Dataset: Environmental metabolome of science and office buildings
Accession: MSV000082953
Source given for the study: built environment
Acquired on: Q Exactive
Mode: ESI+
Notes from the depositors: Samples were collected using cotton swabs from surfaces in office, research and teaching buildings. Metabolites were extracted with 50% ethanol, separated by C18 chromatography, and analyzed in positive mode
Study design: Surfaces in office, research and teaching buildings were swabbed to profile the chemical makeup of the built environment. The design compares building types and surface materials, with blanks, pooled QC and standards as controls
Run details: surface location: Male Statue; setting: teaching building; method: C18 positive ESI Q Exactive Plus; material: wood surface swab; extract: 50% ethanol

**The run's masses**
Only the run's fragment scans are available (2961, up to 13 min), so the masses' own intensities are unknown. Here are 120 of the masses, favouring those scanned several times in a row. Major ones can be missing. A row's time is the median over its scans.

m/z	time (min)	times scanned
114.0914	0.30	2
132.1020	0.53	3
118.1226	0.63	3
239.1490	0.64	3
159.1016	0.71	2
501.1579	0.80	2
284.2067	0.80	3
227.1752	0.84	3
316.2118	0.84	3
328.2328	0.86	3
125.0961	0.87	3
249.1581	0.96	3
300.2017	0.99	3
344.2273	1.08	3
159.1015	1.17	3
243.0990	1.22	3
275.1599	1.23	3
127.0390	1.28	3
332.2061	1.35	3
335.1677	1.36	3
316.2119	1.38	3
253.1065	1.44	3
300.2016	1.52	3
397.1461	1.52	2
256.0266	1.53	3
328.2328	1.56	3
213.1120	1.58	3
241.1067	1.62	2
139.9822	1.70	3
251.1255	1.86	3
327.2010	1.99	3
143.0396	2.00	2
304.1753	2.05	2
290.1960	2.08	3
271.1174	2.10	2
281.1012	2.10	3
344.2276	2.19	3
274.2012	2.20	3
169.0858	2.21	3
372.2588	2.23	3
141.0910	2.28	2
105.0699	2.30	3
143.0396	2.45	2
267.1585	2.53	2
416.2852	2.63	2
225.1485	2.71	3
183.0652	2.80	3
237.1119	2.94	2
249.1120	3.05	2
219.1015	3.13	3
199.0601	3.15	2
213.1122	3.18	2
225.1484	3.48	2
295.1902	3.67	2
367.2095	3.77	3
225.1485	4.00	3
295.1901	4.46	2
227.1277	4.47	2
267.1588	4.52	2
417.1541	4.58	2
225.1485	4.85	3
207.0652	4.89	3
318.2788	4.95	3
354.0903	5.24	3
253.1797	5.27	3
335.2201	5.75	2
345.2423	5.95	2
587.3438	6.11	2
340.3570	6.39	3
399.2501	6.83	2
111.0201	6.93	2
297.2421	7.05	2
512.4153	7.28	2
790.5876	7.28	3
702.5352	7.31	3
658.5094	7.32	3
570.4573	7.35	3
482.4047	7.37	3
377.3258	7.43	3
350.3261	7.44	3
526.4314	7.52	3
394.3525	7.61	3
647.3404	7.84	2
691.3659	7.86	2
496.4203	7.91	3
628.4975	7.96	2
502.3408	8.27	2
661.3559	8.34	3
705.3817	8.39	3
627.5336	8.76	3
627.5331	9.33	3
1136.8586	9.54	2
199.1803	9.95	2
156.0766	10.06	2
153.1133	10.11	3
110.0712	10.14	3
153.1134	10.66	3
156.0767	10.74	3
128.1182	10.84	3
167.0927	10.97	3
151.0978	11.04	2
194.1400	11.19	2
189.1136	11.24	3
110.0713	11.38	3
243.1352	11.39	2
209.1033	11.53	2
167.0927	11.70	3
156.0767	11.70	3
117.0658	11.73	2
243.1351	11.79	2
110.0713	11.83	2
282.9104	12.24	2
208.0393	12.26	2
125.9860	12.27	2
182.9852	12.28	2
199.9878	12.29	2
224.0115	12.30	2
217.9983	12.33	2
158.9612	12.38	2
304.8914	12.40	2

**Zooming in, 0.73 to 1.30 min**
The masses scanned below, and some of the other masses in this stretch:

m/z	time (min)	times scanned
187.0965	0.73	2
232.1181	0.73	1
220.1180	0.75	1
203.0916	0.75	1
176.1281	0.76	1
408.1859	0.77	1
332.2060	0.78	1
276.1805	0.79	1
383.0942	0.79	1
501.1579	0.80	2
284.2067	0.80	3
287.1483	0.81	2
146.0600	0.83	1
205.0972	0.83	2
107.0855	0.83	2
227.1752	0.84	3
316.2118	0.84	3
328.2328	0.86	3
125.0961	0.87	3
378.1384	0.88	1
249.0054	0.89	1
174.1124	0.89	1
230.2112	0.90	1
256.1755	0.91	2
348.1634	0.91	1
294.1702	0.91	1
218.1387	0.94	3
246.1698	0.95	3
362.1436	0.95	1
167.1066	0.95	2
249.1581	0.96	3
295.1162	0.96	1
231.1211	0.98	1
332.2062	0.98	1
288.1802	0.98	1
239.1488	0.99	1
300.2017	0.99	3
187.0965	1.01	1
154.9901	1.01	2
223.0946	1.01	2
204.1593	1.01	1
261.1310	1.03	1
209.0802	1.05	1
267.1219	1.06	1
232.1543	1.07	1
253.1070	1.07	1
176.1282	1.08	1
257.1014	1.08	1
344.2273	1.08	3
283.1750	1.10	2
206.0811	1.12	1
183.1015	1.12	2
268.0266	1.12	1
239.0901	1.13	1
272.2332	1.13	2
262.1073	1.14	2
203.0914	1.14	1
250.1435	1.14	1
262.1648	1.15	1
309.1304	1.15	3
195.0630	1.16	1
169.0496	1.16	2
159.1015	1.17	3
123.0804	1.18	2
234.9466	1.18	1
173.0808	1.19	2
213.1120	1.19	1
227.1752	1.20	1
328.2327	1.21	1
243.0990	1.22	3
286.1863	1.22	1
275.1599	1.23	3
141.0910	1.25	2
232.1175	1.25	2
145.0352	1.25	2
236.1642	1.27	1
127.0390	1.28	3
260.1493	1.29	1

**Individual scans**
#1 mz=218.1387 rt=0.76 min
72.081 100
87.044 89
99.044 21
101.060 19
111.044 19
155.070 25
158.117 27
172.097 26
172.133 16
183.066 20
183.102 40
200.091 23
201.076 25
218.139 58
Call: The ion is C10H20NO4+.
Annotated peaks: 87.044 C4H7O2+; 99.044 C5H7O2+; 101.060 C5H9O2+; 111.044 C6H7O2+; 155.070 C8H11O3+; 158.117 C8H16NO2+ loss of C2H4O2; 172.097 C8H14NO3+ loss of C2H6O; 172.133 C9H18NO2+ loss of CH2O2; 183.102 C10H15O3+ loss of H2O + NH3; 218.139 C10H20NO4+ precursor

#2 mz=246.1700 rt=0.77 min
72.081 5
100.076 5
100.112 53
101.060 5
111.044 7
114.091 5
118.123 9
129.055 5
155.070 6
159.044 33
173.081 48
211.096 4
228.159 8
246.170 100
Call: The ion is C12H24NO4+.
Annotated peaks: 72.081 C4H10N+; 100.076 C5H10NO+; 100.112 C6H14N+; 101.060 C5H9O2+; 111.044 C6H7O2+; 114.091 C6H12NO+; 118.123 C6H16NO+; 129.055 C6H9O3+; 173.081 C8H13O4+ loss of C4H11N; 228.159 C12H22NO3+ loss of H2O; 246.170 C12H24NO4+ precursor

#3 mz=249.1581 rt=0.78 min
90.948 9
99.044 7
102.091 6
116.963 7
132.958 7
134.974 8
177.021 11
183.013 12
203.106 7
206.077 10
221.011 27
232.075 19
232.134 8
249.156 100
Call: Best ion formula, uncertain: C12H22N2NaO2+. Another ion of the same compound would help confirm this.

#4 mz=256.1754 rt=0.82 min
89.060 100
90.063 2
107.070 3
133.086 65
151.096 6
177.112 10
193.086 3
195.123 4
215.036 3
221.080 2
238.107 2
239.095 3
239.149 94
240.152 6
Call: pentaethylene glycol, OCCOCCOCCOCCOCCO; C10H22O6, [M+NH4]+. No standard was run. Likely class: Organooxygen compounds.
Annotated peaks: 89.060 C4H9O2+; 133.086 C6H13O3+; 151.096 C6H15O4+; 177.112 C8H17O4+; 195.123 C8H19O5+ loss of C2H7NO; 239.149 C10H23O6+ loss of NH3
Candidates for C10H22O6 [M+NH4]+, with the chance of each: pentaethylene glycol, OCCOCCOCCOCCOCCO 90%; something else 10%

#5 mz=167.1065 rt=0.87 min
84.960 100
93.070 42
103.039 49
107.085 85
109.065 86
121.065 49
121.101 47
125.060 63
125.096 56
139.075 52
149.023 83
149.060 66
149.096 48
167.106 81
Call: The ion is C10H15O2+.
Annotated peaks: 93.070 C7H9+ loss of C3H6O2; 107.085 C8H11+ loss of C2H4O2; 109.065 C7H9O+ loss of C3H6O; 121.065 C8H9O+ loss of C2H6O; 121.101 C9H13+ loss of CH2O2; 125.060 C7H9O2+ loss of C3H6; 125.096 C8H13O+ loss of C2H2O; 139.075 C8H11O2+ loss of C2H4; 149.096 C10H13O+ loss of H2O; 167.106 C10H15O2+ precursor

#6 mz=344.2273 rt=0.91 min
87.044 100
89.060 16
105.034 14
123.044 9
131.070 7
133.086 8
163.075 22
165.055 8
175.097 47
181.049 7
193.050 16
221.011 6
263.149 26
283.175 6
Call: Likely heptaethylene glycol, OCCOCCOCCOCCOCCOCCOCCO (C14H30O8, [M+NH4]+).
Annotated peaks: 87.044 C4H7O2+; 89.060 C4H9O2+; 105.034 C7H5O+; 123.044 C7H7O2+; 131.070 C6H11O3+; 133.086 C6H13O3+; 163.075 C10H11O2+; 165.055 C9H9O3+; 175.097 C8H15O4+; 263.149 C12H23O6+; 283.175 C12H27O7+ loss of C2H7NO
Candidates for C14H30O8 [M+NH4]+, with the chance of each: heptaethylene glycol, OCCOCCOCCOCCOCCOCCOCCO 76%; something else 24%

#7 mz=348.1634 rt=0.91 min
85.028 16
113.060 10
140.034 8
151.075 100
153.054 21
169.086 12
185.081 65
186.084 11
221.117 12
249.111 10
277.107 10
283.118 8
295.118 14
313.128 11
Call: [M+NH4]+ of C15H22O8; a weak lead is COc1cc(CCO)ccc1OC1OC(CO)C(O)C(O)C1O or something close to it.
Annotated peaks: 85.028 C4H5O2+; 113.060 C6H9O2+; 151.075 C9H11O2+; 153.054 C8H9O3+; 169.086 C9H13O3+; 185.081 C9H13O4+; 221.117 C13H17O3+; 249.111 C14H17O4+; 277.107 C15H17O5+; 283.118 C14H19O6+; 295.118 C15H19O6+ loss of 2 H2O + NH3; 313.128 C15H21O7+ loss of H2O + NH3

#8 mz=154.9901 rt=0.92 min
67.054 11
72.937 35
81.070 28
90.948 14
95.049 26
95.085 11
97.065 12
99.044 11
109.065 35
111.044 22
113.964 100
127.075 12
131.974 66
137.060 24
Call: Reads as iron adduct ion (FeC4H7N2O+).

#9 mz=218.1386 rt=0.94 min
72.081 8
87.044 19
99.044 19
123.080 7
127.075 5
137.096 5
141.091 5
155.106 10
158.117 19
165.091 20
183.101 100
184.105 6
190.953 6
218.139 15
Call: The ion is C10H20NO4+.
Annotated peaks: 87.044 C4H7O2+; 99.044 C5H7O2+; 123.080 C8H11O+; 127.075 C7H11O2+ loss of C3H9NO2; 137.096 C9H13O+; 141.091 C8H13O2+ loss of C2H7NO2; 155.106 C9H15O2+ loss of CH5NO2; 158.117 C8H16NO2+ loss of C2H4O2; 165.091 C10H13O2+ loss of 2 H2O + NH3; 183.101 C10H15O3+ loss of H2O + NH3; 218.139 C10H20NO4+ precursor

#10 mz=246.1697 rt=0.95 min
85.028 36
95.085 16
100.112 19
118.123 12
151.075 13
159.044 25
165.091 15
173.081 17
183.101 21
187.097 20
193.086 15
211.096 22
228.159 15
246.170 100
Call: Best ion formula, uncertain: C12H24NO4+.
Annotated peaks: 85.028 C4H5O2+; 95.085 C7H11+; 100.112 C6H14N+; 118.123 C6H16NO+; 151.075 C9H11O2+; 165.091 C10H13O2+; 173.081 C8H13O4+ loss of C4H11N; 183.101 C10H15O3+; 187.097 C9H15O4+ loss of C3H9N; 228.159 C12H22NO3+ loss of H2O; 246.170 C12H24NO4+ precursor

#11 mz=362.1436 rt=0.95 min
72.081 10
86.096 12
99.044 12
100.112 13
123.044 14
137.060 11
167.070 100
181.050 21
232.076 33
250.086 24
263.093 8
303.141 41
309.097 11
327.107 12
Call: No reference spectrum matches. No confident formula. Losses from the precursor: H2O + NH3 to 327.107. Small ions: 137.060 C8H9O2+, 123.044 C7H7O2+, 100.112 C6H14N+, 99.044 C5H7O2+, 86.096 C5H12N+, 72.081 C4H10N+.

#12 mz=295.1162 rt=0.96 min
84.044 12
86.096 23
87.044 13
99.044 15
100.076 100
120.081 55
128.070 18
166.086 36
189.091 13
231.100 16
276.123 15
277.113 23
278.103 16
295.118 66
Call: Elutes with scan 7, and the two masses fit one molecule, C15H22O8, as [M+NH4]+ there and [M+H-2H2O]+ here. Going by this scan only: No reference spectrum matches. No confident formula. Losses from the precursor: CH2O2 + H2O to 231.100. Small ions: 128.070 C6H10NO2+, 120.081 C8H10N+, 100.076 C5H10NO+, 99.044 C5H7O2+, 87.044 C4H7O2+, 86.096 C5H12N+, 84.044 C4H6NO+. Commonly read as 120.081 (phenylalanine immonium), 86.096 (leucine or isoleucine immonium), though other structures fit.

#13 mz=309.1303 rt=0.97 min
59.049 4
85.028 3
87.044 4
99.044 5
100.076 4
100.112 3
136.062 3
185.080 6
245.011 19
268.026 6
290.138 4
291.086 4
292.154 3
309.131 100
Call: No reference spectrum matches. No confident formula. Small ions: 136.062 C5H6N5+, 100.112 C6H14N+, 100.076 C5H10NO+, 99.044 C5H7O2+, 87.044 C4H7O2+, 85.028 C4H5O2+, 59.049 C3H7O+. Commonly read as 136.062 (protonated adenine), though other structures fit.

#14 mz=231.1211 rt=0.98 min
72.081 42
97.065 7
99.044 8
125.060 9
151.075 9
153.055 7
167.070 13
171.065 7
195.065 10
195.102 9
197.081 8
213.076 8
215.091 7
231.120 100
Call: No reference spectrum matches. No confident formula. Small ions: 171.065 C8H11O4+, 125.060 C7H9O2+, 99.044 C5H7O2+, 97.065 C6H9O+, 72.081 C4H10N+.

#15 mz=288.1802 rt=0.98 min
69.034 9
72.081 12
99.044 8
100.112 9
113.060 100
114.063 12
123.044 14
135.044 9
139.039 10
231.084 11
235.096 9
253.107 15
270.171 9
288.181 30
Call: C14H26NO5+; most likely C14H22O5 as [M+NH4]+. No structure assigned.
Annotated peaks: 69.034 C4H5O+; 99.044 C5H7O2+; 113.060 C6H9O2+; 123.044 C7H7O2+; 135.044 C8H7O2+; 139.039 C7H7O3+; 270.171 C14H24NO4+ loss of H2O; 288.181 C14H26NO5+ precursor

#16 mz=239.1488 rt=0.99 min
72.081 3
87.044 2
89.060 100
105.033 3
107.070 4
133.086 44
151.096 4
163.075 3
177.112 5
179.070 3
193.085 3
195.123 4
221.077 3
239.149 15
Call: Elutes with scan 4, and the two masses fit one molecule, C10H22O6, as [M+NH4]+ there and [M+H]+ here. That would make the ion C10H23O6+.
Annotated peaks: 89.060 C4H9O2+; 133.086 C6H13O3+; 177.112 C8H17O4+ loss of C2H6O2; 195.123 C8H19O5+ loss of C2H4O; 239.149 C10H23O6+ precursor

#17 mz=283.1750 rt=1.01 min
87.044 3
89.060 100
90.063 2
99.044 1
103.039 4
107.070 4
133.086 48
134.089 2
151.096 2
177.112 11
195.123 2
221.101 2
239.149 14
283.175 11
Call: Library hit: Hexaethylene glycol; C12H26O7; [M+H]+; OCCOCCOCCOCCOCCOCCO. Class: Organic oxygen compounds / Organooxygen compounds.
Annotated peaks: 87.044 C4H7O2+; 89.060 C4H9O2+; 133.086 C6H13O3+; 151.096 C6H15O4+; 177.112 C8H17O4+; 195.123 C8H19O5+ loss of C4H8O2; 239.149 C10H23O6+ loss of C2H4O; 283.175 C12H27O7+ precursor

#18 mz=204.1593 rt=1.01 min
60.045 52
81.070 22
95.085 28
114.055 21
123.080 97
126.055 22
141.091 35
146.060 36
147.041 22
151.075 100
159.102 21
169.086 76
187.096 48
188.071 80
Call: Best ion formula, uncertain: C10H22NO3+. This scan alone may not settle the call.

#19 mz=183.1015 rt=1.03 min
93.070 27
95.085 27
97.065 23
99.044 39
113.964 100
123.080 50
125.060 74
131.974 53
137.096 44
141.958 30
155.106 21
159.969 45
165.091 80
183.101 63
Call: C10H15O3+; most likely C10H14O3 as [M+H]+. No structure assigned.
Annotated peaks: 93.070 C7H9+ loss of C3H6O3; 95.085 C7H11+ loss of C3H4O3; 97.065 C6H9O+ loss of C4H6O2; 99.044 C5H7O2+ loss of C5H8O; 123.080 C8H11O+ loss of C2H4O2; 125.060 C7H9O2+ loss of C3H6O; 137.096 C9H13O+ loss of CH2O2; 155.106 C9H15O2+ loss of CO; 165.091 C10H13O2+ loss of H2O; 183.101 C10H15O3+ precursor

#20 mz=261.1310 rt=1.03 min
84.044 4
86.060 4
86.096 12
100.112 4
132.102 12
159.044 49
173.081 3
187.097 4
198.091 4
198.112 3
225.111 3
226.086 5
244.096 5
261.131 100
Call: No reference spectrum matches. No confident formula. Small ions: 132.102 C6H14NO2+, 100.112 C6H14N+, 86.096 C5H12N+, 86.060 C4H8NO+, 84.044 C4H6NO+. Commonly read as 86.096 (leucine or isoleucine immonium), though other structures fit.

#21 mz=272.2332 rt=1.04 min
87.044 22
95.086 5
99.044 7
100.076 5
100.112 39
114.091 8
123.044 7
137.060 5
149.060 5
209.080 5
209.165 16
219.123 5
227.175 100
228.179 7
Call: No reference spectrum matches. Ranked ion formulas (unconfirmed): C14H30N3O2+, score 0.36. Losses from the precursor: C2H7N to 227.175. Small ions: 114.091 C6H12NO+, 100.112 C6H14N+, 99.044 C5H7O2+, 95.086 C7H11+, 87.044 C4H7O2+.

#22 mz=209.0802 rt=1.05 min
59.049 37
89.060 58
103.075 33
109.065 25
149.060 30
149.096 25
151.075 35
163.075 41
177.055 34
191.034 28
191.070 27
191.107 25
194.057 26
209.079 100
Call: Best ion formula, uncertain: C11H13O4+. This scan alone may not settle the call.
Annotated peaks: 59.049 C3H7O+; 89.060 C4H9O2+; 109.065 C7H9O+; 149.060 C9H9O2+ loss of C2H4O2; 151.075 C9H11O2+ loss of C2H2O2; 163.075 C10H11O2+ loss of CH2O2; 177.055 C10H9O3+ loss of CH4O; 191.070 C11H11O3+ loss of H2O; 194.057 C10H10O4+•; 209.079 C11H13O4+ precursor
Candidates for C11H14O5 [M+H-H2O]+, with the chance of each: Genipin, COC(=O)C1=COC(O)C2C(CO)=CCC12 19%; something else 81%

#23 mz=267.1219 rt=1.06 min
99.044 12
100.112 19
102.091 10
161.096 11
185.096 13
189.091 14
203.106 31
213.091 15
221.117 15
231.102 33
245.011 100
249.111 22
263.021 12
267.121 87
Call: Best ion formula, uncertain: C14H19O5+.

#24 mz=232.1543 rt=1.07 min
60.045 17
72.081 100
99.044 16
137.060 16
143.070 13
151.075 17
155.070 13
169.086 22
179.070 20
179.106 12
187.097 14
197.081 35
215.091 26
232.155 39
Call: The ion is C11H22NO4+.
Annotated peaks: 99.044 C5H7O2+; 137.060 C8H9O2+; 143.070 C7H11O3+ loss of C4H11NO; 151.075 C9H11O2+; 155.070 C8H11O3+; 169.086 C9H13O3+; 179.106 C11H15O2+ loss of 2 H2O + NH3; 187.097 C9H15O4+ loss of C2H7N; 232.155 C11H22NO4+ precursor

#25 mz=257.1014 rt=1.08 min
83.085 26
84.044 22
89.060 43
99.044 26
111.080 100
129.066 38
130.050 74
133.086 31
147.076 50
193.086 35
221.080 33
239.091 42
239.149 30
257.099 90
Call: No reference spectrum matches. No confident formula. Losses from the precursor: H2O to 239.091, 2 H2O to 221.080, CH2O2 + H2O to 193.086. Small ions: 147.076 C5H11N2O3+, 133.086 C6H13O3+, 129.066 C5H9N2O2+, 111.080 C7H11O+, 99.044 C5H7O2+, 89.060 C4H9O2+, 84.044 C4H6NO+, 83.085 C6H11+. Commonly read as 133.086 (polyethylene glycol unit), 89.060 (polyethylene glycol unit), 84.044 (glutamate or glutamine fragment), though other structures fit.

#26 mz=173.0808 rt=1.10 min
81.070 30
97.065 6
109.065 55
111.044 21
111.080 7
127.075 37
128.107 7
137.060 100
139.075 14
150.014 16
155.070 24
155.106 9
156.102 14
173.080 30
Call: The ion is C8H13O4+.
Annotated peaks: 81.070 C6H9+ loss of C2H4O4; 97.065 C6H9O+ loss of C2H4O3; 109.065 C7H9O+ loss of CH2O2 + H2O; 111.044 C6H7O2+ loss of C2H6O2; 111.080 C7H11O+ loss of CH2O3; 127.075 C7H11O2+ loss of CH2O2; 137.060 C8H9O2+ loss of 2 H2O; 155.070 C8H11O3+ loss of H2O; 173.080 C8H13O4+ precursor

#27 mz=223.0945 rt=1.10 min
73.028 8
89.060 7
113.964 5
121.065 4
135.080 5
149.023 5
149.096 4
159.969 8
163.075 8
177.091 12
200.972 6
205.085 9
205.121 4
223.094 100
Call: Best ion formula, uncertain: C10H16NaO4+. Another ion of the same compound would help confirm this.

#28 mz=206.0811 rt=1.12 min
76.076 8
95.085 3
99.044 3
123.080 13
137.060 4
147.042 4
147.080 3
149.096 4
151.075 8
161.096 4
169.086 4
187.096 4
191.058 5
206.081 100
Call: The ion is C11H12NO3+.
Annotated peaks: 99.044 C5H7O2+; 123.080 C8H11O+ loss of C3HNO2; 137.060 C8H9O2+ loss of C3H3NO; 147.080 C10H11O+ loss of CHNO2; 151.075 C9H11O2+ loss of C2HNO; 191.058 C10H9NO3+•; 206.081 C11H12NO3+ precursor

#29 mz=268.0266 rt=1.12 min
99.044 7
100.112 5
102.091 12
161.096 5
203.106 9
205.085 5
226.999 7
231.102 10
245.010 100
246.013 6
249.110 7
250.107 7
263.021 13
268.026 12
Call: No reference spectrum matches. No confident formula. Small ions: 99.044 C5H7O2+.

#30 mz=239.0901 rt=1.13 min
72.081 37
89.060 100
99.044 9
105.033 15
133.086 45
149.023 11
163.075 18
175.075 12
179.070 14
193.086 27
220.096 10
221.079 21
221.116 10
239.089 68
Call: C10H16NaO5+; most likely C10H16O5 as [M+Na]+. No structure assigned.
Annotated peaks: 89.060 C4H9O2+; 99.044 C5H7O2+; 105.033 C7H5O+; 133.086 C6H13O3+; 163.075 C10H11O2+; 179.070 C10H11O3+; 221.079 C10H14NaO4+ loss of H2O; 239.089 C10H16NaO5+ precursor

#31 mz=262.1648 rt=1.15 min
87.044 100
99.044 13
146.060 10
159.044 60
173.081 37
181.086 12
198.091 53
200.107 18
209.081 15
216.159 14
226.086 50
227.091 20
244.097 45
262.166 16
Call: Best ion formula, uncertain: C12H24NO5+.

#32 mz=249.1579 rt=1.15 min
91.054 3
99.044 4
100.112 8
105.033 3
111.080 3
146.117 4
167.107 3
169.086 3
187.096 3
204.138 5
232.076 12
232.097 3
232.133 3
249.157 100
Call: Best ion formula, uncertain: C12H22N2NaO2+. Another ion of the same compound would help confirm this.
Annotated peaks: 91.054 C7H7+; 99.044 C5H7O2+; 100.112 C6H14N+; 105.033 C7H5O+; 111.080 C7H11O+; 146.117 C7H16NO2+; 167.107 C10H15O2+ loss of C2H7N2Na; 249.157 C12H22N2NaO2+ precursor

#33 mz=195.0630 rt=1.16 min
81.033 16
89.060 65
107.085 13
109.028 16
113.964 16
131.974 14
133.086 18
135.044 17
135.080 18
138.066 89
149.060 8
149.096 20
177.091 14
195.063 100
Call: Best ion formula, uncertain: C8H12NaO4+.

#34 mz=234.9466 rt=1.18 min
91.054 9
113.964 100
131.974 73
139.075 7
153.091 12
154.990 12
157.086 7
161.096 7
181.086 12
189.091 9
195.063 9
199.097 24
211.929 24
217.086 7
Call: Reads as iron adduct ion (FeC4H7N2O4S+).

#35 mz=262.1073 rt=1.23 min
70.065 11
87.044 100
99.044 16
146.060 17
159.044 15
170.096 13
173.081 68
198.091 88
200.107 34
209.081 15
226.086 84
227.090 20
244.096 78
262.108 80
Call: C14H16NO4+; most likely C14H15NO4 as [M+H]+. No structure assigned.
Annotated peaks: 70.065 C4H8N+; 87.044 C4H7O2+; 99.044 C5H7O2+; 146.060 C9H8NO+; 159.044 C10H7O2+; 170.096 C12H12N+ loss of C2H4O4; 173.081 C8H13O4+ loss of C6H3N; 198.091 C13H12NO+ loss of CH2O2 + H2O; 200.107 C13H14NO+ loss of CH2O3; 209.081 C11H13O4+ loss of C3H3N; 226.086 C14H12NO2+ loss of 2 H2O; 244.096 C14H14NO3+ loss of H2O; 262.108 C14H16NO4+ precursor

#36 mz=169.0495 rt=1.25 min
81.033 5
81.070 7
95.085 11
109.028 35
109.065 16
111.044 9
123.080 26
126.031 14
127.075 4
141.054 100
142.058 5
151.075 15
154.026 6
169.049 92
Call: The ion is C8H9O4+.
Annotated peaks: 81.033 C5H5O+ loss of C3H4O3; 81.070 C6H9+ loss of C2O4; 109.028 C6H5O2+ loss of C2H4O2; 111.044 C6H7O2+ loss of C2H2O2; 126.031 C6H6O3+•; 141.054 C7H9O3+ loss of CO; 169.049 C8H9O4+ precursor

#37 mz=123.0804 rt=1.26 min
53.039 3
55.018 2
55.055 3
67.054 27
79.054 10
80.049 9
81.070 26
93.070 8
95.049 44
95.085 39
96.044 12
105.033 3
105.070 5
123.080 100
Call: The ion is C8H11O+.
Annotated peaks: 53.039 C4H5+ loss of C4H6O; 55.018 C3H3O+ loss of C5H8; 55.055 C4H7+ loss of C4H4O; 67.054 C5H7+ loss of C3H4O; 79.054 C6H7+ loss of C2H4O; 81.070 C6H9+ loss of C2H2O; 93.070 C7H9+ loss of CH2O; 95.049 C6H7O+ loss of C2H4; 95.085 C7H11+ loss of CO; 105.070 C8H9+ loss of H2O; 123.080 C8H11O+ precursor

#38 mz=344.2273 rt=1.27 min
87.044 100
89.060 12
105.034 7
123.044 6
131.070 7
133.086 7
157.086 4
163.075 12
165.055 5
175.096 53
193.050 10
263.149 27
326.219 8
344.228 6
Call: Likely heptaethylene glycol, OCCOCCOCCOCCOCCOCCOCCO (C14H30O8, [M+NH4]+).
Annotated peaks: 87.044 C4H7O2+; 89.060 C4H9O2+; 105.034 C7H5O+; 123.044 C7H7O2+; 131.070 C6H11O3+; 133.086 C6H13O3+; 157.086 C8H13O3+; 163.075 C10H11O2+; 165.055 C9H9O3+; 175.096 C8H15O4+; 263.149 C12H23O6+; 344.228 C14H34NO8+ precursor
Candidates for C14H30O8 [M+NH4]+, with the chance of each: heptaethylene glycol, OCCOCCOCCOCCOCCOCCOCCO 76%; something else 24%

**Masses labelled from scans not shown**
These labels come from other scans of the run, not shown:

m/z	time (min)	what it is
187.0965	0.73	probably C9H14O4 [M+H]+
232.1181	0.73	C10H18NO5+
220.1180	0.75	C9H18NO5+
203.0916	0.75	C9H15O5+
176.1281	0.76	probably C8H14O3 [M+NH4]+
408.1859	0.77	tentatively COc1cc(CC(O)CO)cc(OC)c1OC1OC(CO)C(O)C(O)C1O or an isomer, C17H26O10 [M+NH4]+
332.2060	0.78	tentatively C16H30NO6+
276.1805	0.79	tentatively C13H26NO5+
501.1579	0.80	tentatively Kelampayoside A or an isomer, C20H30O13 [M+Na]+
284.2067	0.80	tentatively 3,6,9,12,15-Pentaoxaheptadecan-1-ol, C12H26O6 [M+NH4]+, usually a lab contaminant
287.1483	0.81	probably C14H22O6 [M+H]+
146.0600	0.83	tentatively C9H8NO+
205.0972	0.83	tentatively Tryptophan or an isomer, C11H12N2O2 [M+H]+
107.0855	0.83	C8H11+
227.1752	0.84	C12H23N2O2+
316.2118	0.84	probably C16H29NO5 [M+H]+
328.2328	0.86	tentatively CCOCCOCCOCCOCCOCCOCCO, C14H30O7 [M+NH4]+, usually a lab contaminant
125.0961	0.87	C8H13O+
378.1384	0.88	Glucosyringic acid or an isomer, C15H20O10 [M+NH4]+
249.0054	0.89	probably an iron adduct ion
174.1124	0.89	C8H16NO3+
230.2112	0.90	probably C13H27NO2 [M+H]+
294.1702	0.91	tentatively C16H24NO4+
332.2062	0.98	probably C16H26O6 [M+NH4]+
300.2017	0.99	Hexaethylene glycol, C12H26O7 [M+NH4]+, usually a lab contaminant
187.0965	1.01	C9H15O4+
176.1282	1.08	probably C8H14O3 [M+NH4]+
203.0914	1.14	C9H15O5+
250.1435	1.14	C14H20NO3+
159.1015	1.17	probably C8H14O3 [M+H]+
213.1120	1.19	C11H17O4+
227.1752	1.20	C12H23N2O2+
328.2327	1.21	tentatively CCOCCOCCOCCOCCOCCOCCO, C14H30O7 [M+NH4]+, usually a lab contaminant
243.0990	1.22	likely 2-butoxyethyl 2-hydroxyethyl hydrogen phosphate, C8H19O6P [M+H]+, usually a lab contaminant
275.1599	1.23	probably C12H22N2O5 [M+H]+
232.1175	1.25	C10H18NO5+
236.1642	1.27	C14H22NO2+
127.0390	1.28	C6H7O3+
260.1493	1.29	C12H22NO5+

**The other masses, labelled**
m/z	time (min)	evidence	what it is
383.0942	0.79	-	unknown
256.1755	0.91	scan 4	pentaethylene glycol, C10H22O6 [M+NH4]+, usually a lab contaminant
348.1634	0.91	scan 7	tentatively COc1cc(CCO)ccc1OC1OC(CO)C(O)C(O)C1O or an isomer, C15H22O8 [M+NH4]+
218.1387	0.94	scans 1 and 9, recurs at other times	C10H20NO4+ (perhaps background, or a peak's tail)
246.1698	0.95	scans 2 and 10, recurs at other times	C12H24NO4+ (perhaps background, or a peak's tail)
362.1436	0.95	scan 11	unknown
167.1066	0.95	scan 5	C10H15O2+
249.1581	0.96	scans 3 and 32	tentatively C12H22N2NaO2+
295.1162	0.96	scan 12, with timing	probably [M+H-2H2O]+ of the molecule that gives 348.1634 (tentatively COc1cc(CCO)ccc1OC1OC(CO)C(O)C(O)C1O or an isomer)
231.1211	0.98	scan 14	unknown
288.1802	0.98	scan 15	probably C14H22O5 [M+NH4]+
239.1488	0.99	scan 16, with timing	probably [M+H]+ of the molecule that gives 256.1755 (pentaethylene glycol), usually a lab contaminant
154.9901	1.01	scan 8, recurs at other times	probably an iron adduct ion (perhaps background, or a peak's tail)
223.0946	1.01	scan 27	tentatively C10H16NaO4+
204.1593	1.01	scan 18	tentatively C10H22NO3+
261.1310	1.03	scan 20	unknown
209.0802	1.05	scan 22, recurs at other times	tentatively C11H13O4+ (perhaps background, or a peak's tail)
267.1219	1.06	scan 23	tentatively C14H19O5+
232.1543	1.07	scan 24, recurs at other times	C11H22NO4+ (perhaps background, or a peak's tail)
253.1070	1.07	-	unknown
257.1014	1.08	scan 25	unknown
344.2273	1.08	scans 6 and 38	likely heptaethylene glycol, C14H30O8 [M+NH4]+, usually a lab contaminant
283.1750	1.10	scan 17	putatively Hexaethylene glycol, C12H26O7 [M+H]+, usually a lab contaminant
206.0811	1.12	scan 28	C11H12NO3+
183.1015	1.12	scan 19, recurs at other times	probably C10H14O3 [M+H]+ (perhaps background, or a peak's tail)
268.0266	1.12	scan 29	unknown
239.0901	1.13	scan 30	probably C10H16O5 [M+Na]+
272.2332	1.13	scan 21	unknown
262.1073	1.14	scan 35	probably C14H15NO4 [M+H]+
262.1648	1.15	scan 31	tentatively C12H24NO5+
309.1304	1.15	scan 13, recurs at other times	unknown (perhaps background, or a peak's tail)
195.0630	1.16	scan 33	tentatively C8H12NaO4+
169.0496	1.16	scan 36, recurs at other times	C8H9O4+ (perhaps background, or a peak's tail)
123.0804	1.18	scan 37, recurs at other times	C8H11O+ (perhaps background, or a peak's tail)
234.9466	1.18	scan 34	probably an iron adduct ion
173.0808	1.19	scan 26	C8H13O4+
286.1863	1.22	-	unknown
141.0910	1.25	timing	probably [M+H-H2O]+ of the molecule that gives 159.1015 (C8H14O3)
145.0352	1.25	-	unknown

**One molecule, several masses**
- At 0.91 min, 2 masses probably come from one molecule, pentaethylene glycol (C10H22O6), usually a lab contaminant: 256.1755 [M+NH4]+ and 239.1488 [M+H]+.
- At 0.91 min, 2 masses probably come from one molecule, tentatively COc1cc(CCO)ccc1OC1OC(CO)C(O)C(O)C1O or an isomer (C15H22O8): 348.1634 [M+NH4]+ and 295.1162 [M+H-2H2O]+.
- At 1.17 min, 2 masses probably come from one molecule, C8H14O3: 159.1015 [M+H]+ and 141.0910 [M+H-H2O]+.